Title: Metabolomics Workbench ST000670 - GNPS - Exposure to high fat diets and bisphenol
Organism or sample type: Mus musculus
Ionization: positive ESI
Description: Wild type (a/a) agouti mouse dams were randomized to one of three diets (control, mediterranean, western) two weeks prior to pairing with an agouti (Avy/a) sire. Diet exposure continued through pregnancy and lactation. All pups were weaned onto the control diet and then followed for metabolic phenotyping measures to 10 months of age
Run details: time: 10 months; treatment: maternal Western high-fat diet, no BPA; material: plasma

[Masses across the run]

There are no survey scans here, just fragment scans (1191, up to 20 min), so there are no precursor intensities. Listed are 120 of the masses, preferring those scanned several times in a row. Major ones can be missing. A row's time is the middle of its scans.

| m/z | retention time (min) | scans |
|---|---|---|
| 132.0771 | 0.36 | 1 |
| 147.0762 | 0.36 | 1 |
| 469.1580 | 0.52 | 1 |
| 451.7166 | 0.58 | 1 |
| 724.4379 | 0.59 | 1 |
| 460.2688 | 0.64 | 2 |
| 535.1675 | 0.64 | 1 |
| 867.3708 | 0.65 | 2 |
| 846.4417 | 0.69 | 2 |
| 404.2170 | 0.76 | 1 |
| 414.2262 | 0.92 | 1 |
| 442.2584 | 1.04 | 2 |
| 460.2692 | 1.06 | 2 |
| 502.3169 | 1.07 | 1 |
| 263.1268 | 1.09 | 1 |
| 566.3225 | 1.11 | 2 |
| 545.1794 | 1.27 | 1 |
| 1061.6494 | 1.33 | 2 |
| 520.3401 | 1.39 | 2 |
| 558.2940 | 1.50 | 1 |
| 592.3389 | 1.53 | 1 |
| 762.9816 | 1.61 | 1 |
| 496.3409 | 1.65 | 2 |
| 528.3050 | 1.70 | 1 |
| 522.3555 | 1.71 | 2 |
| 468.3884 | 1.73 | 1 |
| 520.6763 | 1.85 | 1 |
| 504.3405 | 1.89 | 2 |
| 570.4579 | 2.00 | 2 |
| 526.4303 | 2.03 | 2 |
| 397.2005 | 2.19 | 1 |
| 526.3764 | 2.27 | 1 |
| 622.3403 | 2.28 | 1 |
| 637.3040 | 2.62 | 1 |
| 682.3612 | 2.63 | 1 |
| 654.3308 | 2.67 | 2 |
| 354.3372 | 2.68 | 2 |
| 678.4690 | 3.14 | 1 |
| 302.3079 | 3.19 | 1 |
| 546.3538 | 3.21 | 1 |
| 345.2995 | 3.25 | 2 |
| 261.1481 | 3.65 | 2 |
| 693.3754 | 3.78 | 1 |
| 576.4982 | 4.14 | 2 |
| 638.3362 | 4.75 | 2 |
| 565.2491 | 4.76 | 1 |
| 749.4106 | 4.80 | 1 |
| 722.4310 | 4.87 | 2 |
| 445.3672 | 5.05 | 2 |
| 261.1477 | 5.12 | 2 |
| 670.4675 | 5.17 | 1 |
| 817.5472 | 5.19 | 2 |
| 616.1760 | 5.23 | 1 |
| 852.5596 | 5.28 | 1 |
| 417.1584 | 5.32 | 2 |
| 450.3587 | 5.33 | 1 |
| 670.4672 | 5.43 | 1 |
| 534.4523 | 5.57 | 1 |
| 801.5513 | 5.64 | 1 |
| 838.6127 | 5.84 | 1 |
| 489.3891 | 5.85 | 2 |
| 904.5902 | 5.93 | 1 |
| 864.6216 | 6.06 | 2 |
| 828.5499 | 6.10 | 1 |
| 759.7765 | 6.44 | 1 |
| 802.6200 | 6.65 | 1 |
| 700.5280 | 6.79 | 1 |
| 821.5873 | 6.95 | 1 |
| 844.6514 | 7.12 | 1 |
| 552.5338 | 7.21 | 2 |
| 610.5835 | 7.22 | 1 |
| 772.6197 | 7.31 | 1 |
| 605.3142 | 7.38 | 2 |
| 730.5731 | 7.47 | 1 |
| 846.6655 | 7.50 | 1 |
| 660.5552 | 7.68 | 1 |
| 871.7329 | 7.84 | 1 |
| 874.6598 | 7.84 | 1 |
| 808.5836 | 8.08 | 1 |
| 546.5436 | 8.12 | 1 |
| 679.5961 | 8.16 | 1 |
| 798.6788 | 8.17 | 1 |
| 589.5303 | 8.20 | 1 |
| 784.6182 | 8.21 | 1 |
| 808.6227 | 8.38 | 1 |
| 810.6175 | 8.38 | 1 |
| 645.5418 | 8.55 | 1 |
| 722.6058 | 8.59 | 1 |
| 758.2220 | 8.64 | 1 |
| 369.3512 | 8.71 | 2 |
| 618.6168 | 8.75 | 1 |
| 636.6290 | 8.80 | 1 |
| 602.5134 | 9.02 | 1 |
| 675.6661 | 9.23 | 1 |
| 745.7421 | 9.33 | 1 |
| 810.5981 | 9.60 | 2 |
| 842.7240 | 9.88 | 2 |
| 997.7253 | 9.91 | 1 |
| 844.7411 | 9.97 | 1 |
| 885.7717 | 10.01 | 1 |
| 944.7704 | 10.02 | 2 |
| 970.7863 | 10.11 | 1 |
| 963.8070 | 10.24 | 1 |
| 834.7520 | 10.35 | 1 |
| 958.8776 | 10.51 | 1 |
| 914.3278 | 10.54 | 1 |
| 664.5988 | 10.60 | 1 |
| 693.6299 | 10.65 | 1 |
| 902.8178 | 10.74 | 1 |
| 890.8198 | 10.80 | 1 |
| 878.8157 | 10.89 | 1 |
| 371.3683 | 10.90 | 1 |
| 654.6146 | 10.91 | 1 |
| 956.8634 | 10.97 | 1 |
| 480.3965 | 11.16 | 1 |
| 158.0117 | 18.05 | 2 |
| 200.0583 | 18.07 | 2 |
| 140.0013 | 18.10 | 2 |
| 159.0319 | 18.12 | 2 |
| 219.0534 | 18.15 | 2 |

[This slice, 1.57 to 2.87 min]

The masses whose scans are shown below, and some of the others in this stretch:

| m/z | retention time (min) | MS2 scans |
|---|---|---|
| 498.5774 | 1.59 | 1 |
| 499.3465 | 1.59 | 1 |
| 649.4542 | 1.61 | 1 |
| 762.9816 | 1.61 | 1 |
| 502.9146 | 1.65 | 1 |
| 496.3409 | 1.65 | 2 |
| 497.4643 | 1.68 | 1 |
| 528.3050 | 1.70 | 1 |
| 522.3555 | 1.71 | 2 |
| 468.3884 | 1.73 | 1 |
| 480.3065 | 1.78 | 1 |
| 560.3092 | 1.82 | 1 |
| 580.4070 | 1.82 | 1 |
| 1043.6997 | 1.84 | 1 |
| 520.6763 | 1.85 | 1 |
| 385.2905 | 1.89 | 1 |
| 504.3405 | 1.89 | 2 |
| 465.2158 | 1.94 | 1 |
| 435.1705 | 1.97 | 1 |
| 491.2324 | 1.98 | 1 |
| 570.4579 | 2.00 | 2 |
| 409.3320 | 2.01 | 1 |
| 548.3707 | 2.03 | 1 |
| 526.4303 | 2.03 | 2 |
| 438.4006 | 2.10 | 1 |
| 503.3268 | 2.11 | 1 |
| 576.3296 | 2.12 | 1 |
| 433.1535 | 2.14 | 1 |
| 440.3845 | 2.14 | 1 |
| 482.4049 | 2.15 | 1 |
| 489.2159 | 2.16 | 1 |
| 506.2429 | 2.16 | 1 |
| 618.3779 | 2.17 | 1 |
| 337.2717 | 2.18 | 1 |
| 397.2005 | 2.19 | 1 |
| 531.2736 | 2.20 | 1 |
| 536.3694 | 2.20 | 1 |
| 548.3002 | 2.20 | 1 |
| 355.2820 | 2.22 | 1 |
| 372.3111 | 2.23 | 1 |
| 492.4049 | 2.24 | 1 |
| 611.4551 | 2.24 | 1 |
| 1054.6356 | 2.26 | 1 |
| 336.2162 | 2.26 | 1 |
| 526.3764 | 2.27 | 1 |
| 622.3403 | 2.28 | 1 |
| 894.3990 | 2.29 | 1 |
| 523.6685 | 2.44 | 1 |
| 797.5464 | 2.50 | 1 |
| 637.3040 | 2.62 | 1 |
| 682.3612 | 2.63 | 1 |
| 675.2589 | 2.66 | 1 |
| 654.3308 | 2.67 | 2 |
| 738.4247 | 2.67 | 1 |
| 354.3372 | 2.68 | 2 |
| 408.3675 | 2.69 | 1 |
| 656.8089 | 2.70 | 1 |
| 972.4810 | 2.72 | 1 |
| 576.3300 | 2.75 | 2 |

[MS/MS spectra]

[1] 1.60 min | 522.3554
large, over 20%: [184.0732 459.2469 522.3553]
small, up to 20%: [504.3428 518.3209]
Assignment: Ion formula C26H53NO7P+; adduct and structure open. (p = 1.00). Class: Glycerophospholipids.
Peaks:
522.3553 C26H53NO7P+ (precursor)
504.3428 C26H51NO6P+ loss of H2O
184.0732 C5H15NO4P+

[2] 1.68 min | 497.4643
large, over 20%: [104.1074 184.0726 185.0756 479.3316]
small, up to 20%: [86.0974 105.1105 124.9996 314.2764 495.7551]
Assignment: By mass alone: 104.1074 C5H14NO+, 86.0974 C5H12N+. Often a marker: 104.1074 (choline); isomers are possible.

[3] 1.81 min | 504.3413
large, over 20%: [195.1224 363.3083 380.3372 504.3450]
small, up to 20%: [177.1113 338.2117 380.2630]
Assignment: Ion formula probably C24H52NNaO6P+. This scan alone may not settle the call.

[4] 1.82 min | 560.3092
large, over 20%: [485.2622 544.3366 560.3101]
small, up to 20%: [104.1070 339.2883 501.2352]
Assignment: Probably LPC 18:1, C26H52NO7P, as [M+K]+. This scan alone may not settle the call. (p = 0.77).
Peaks:
560.3101 C26H52KNO7P+ (precursor)
501.2352 C23H43KO7P+ loss of C3H9N
339.2883 C21H39O3+
104.1070 C5H14NO+

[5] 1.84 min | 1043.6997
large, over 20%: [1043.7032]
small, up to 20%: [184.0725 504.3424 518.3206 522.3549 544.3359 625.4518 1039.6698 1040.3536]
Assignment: Appears at about the same time as scan 4, and the two masses fit one molecule, C26H52NO7P, as [M+K]+ there and [2M+H]+ here. The ion is then C52H105N2O14P2+.

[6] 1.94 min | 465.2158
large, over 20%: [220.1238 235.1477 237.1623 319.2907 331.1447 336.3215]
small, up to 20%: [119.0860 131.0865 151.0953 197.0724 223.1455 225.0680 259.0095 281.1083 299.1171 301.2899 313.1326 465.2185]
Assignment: By mass alone: 131.0865 C10H11+, 119.0860 C9H11+.

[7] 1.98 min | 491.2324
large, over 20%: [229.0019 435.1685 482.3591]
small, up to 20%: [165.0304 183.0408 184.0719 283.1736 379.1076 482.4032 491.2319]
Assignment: Ion formula probably C23H41O7P2+. (p = 0.59).
Peaks:
491.2319 C23H41O7P2+ (precursor)
435.1685 C19H33O7P2+ loss of C4H8
379.1076 C15H25O7P2+ loss of C8H16
229.0019 C5H11O6P2+
165.0304 C5H10O4P+

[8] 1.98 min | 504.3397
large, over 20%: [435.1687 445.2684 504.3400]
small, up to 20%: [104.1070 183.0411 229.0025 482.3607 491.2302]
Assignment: C24H52NNaO6P+; most likely C24H52NO6P as [M+Na]+. No structure assigned. (p = 0.88).
Peaks:
504.3400 C24H52NNaO6P+ (precursor)
445.2684 C21H43NaO6P+ loss of C3H9N
104.1070 C5H14NO+

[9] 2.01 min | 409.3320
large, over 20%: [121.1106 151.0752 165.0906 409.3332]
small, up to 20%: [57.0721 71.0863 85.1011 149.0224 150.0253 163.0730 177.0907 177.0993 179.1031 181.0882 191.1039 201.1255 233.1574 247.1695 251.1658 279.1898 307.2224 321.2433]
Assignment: Ion formula probably C25H45O4+. This scan alone may not settle the call.

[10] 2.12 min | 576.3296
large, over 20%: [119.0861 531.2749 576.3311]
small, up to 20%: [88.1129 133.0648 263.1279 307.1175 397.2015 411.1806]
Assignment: By mass alone: 119.0861 C9H11+, 88.1129 C5H14N+.

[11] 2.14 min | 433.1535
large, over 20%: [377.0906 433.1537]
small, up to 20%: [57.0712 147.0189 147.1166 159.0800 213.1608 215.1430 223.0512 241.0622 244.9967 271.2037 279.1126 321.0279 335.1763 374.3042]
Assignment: Ion formula probably C26H26O4P+. Possibly formed in the source. (p = 0.65).
Peaks:
433.1537 C26H26O4P+ (precursor)
377.0906 C22H18O4P+ loss of C4H8
335.1763 C26H23+ loss of H3PO4
279.1126 C15H20O3P+ loss of C11H6O
241.0622 C11H14O4P+ loss of C15H12
223.0512 C11H12O3P+
215.1430 C15H19O+
159.0800 C11H11O+
147.1166 C11H15+

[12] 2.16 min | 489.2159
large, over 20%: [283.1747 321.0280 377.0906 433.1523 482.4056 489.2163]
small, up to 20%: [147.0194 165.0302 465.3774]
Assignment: Ion formula probably C23H39O7P2+. This ion alone may not settle the call. (p = 0.80).
Peaks:
489.2163 C23H39O7P2+ (precursor)
433.1523 C19H31O7P2+ loss of C4H8
377.0906 C15H23O7P2+ loss of C8H16
321.0280 C11H15O7P2+ loss of C12H24
165.0302 C5H10O4P+
147.0194 C5H8O3P+

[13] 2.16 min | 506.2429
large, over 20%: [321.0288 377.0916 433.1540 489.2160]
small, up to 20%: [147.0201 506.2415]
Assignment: C23H42NO7P2+; most likely C23H38O7P2 as [M+NH4]+. No structure assigned. (p = 0.81).
Peaks:
506.2415 C23H42NO7P2+ (precursor)
489.2160 C23H39O7P2+ loss of NH3
433.1540 C19H31O7P2+ loss of C4H11N
377.0916 C15H23O7P2+ loss of C8H19N
321.0288 C11H15O7P2+ loss of C12H27N
147.0201 C5H8O3P+
Possible structures for C23H38O7P2 [M+NH4]+ (probability):
18% CC(C)(C)c1cc(C(C)(C)C)c(OP2OCC3(CO2)COP(=O)(O)OC3)c(C(C)(C)C)c1 (in silico)
82% not listed

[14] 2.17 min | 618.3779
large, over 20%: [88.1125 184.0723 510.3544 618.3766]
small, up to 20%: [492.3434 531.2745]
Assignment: By mass alone: 88.1125 C5H14N+. Formula candidates: C38H52NO6+ 0.15.

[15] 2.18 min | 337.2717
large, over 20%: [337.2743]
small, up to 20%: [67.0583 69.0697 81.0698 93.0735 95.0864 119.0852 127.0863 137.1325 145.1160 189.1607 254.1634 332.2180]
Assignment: Ion formula probably C21H37O3+. This scan alone may not settle the call.

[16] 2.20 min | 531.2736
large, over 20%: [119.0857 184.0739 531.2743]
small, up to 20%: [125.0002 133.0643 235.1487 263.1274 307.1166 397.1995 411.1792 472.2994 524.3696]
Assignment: By mass alone: 119.0857 C9H11+. Formula candidates: C26H44O9P+ 0.20.

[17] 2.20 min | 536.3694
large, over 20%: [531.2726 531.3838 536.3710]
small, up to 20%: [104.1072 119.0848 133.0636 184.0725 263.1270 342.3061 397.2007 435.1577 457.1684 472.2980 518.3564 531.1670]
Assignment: Ion formula C27H55NO7P+; adduct and structure open. Much of the strong signal is not assigned to this ion.

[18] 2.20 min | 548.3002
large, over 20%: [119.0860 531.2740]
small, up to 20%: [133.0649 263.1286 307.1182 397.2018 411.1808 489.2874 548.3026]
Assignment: C33H42NO6+; most likely C33H38O6 as [M+NH4]+. No structure assigned. (p = 0.90).
Peaks:
548.3026 C33H42NO6+ (precursor)
531.2740 C33H39O6+ loss of NH3
411.1808 C24H27O6+ loss of C9H15N
397.2018 C24H29O5+ loss of C9H13NO
307.1182 C16H19O6+
263.1286 C15H19O4+
133.0649 C9H9O+
119.0860 C9H11+

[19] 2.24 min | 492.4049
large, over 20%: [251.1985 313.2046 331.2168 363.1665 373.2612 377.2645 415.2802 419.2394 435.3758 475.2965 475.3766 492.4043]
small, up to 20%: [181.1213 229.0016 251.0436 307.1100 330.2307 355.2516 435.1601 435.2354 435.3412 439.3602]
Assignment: Ion formula probably C30H54NO4+. Much of the strong signal is not assigned to this ion.

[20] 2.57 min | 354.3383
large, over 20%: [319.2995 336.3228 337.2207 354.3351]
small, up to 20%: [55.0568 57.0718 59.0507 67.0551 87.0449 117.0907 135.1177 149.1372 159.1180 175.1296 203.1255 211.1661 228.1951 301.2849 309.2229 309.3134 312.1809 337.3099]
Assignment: Ion formula C22H44NO2+; adduct and structure open. This scan alone may not settle the call.

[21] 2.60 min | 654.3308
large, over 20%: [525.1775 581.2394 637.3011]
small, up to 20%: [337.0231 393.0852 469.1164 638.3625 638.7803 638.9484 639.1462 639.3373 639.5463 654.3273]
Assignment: Tentatively CC(C)(C)c1ccc(OP2(=O)OCC3(CO2)COP(=O)(Oc2ccc(C(C)(C)C)cc2C(C)(C)C)OC3)c(C(C)(C)C)c1 (C33H50O8P2, [M+NH4]+). (p = 0.62).
Peaks:
654.3273 C33H54NO8P2+ (precursor)
637.3011 C33H51O8P2+ loss of NH3
581.2394 C29H43O8P2+ loss of C4H11N
525.1775 C25H35O8P2+ loss of C8H19N
469.1164 C21H27O8P2+ loss of C12H27N
393.0852 C15H23O8P2+
Possible structures for C33H50O8P2 [M+NH4]+ (probability):
62% CC(C)(C)c1ccc(OP2(=O)OCC3(CO2)COP(=O)(Oc2ccc(C(C)(C)C)cc2C(C)(C)C)OC3)c(C(C)(C)C)c1
38% not listed

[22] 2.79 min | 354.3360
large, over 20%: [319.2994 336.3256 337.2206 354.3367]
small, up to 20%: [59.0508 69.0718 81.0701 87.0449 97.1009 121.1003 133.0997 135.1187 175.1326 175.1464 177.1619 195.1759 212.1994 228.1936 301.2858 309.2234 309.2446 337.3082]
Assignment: Ion formula C22H44NO2+; adduct and structure open. (p = 0.99).
Peaks:
354.3367 C22H44NO2+ (precursor)
337.3082 C22H41O2+ loss of NH3
336.3256 C22H42NO+ loss of H2O
319.2994 C22H39O+ loss of H2O + NH3
228.1936 C13H26NO2+ loss of C9H18
212.1994 C13H26NO+ loss of C9H18O
133.0997 C10H13+
121.1003 C9H13+
97.1009 C7H13+
87.0449 C4H7O2+
81.0701 C6H9+
Possible structures for C22H43NO2 [M+H]+ (probability):
8% 22-aminodocos-13-enoic acid, NCCCCCCCCC=CCCCCCCCCCCCC(=O)O
92% not listed

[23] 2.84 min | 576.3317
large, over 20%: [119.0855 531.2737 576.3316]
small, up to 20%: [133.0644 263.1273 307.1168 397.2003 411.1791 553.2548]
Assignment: Losses from the precursor: C2H7N to 531.2737. By mass alone: 119.0855 C9H11+. Formula candidates: C35H46NO6+ 0.17.

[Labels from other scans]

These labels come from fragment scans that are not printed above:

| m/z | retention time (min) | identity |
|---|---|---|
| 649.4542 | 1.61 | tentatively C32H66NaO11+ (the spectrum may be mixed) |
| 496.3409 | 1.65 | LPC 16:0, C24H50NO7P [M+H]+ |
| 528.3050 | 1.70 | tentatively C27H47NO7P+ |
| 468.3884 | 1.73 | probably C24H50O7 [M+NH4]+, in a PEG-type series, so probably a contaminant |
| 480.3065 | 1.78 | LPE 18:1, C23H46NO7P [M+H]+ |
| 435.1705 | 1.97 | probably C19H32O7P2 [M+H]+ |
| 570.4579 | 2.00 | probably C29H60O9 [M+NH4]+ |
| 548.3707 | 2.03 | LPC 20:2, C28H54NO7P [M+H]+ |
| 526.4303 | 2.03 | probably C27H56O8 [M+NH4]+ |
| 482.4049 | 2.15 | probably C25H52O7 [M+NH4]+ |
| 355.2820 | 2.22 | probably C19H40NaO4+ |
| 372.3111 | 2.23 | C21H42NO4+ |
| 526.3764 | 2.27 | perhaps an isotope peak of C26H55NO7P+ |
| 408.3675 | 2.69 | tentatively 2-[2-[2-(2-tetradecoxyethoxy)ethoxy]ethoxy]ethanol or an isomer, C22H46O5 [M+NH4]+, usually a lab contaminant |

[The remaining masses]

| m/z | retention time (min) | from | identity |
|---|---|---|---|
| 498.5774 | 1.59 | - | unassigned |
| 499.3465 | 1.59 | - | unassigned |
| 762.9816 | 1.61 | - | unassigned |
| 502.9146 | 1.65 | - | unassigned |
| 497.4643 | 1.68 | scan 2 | unassigned |
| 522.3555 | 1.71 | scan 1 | C26H53NO7P+ |
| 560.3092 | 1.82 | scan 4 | likely LPC 18:1, C26H52NO7P [M+K]+ |
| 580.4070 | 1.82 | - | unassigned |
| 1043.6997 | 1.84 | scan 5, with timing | probably [2M+H]+ of the molecule that gives 560.3092 (likely LPC 18:1) |
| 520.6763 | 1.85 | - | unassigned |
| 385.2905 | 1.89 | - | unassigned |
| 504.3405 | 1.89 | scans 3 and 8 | probably C24H52NO6P [M+Na]+ |
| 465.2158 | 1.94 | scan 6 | unassigned |
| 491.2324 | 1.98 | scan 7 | tentatively C23H41O7P2+ |
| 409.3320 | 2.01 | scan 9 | tentatively C25H45O4+ |
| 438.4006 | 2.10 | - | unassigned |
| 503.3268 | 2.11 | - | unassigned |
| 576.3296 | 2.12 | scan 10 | unassigned |
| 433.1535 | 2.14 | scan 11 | tentatively C26H26O4P+ |
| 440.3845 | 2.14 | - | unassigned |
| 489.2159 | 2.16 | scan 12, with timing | probably [M+H]+ of the molecule that gives 506.2429 (C23H38O7P2) |
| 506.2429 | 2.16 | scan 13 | probably C23H38O7P2 [M+NH4]+ |
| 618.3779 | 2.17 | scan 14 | unassigned |
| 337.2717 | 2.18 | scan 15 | tentatively C21H37O3+ |
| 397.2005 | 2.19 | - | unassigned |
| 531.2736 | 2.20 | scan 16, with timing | probably [M+H]+ of the molecule that gives 548.3002 (C33H38O6) |
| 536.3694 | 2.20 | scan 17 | probably C27H55NO7P+ (the spectrum may be mixed) |
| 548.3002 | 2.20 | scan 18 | probably C33H38O6 [M+NH4]+ |
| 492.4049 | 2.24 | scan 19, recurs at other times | tentatively C30H54NO4+ (the spectrum may be mixed) (perhaps background, or a peak's tail) |
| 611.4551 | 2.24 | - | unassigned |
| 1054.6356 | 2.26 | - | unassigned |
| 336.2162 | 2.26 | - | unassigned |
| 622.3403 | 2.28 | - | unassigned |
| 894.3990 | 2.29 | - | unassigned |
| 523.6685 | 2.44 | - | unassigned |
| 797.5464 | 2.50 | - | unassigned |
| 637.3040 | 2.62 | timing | probably [M+H]+ of the molecule that gives 654.3308 (C33H50O8P2), usually a lab contaminant |
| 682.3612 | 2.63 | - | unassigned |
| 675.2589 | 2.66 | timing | probably [M+K]+ of the molecule that gives 654.3308 (C33H50O8P2), usually a lab contaminant |
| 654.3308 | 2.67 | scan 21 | tentatively CC(C)(C)c1ccc(OP2(=O)OCC3(CO2)COP(=O)(Oc2ccc(C(C)(C)C)cc2C(C)(C)C)OC3)c(C(C)(C)C)c1, C33H50O8P2 [M+NH4]+, usually a lab contaminant |
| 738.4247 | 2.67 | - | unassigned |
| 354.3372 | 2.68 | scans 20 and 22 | probably C22H44NO2+ |
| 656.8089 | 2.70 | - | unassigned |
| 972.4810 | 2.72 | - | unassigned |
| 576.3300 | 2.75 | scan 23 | unassigned |

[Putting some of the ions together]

- At 1.82 min, 2 masses probably come from one molecule, likely LPC 18:1 (C26H52NO7P): 560.3092 [M+K]+ and 1043.6997 [2M+H]+.
- At 2.16 min, 2 masses probably come from one molecule, C23H38O7P2: 506.2429 [M+NH4]+ and 489.2159 [M+H]+.
- At 2.20 min, 2 masses probably come from one molecule, C33H38O6: 548.3002 [M+NH4]+ and 531.2736 [M+H]+.
- At 2.67 min, 3 masses probably come from one molecule, tentatively CC(C)(C)c1ccc(OP2(=O)OCC3(CO2)COP(=O)(Oc2ccc(C(C)(C)C)cc2C(C)(C)C)OC3)c(C(C)(C)C)c1 (C33H50O8P2), usually a lab contaminant: 654.3308 [M+NH4]+, 637.3040 [M+H]+ and 675.2589 [M+K]+.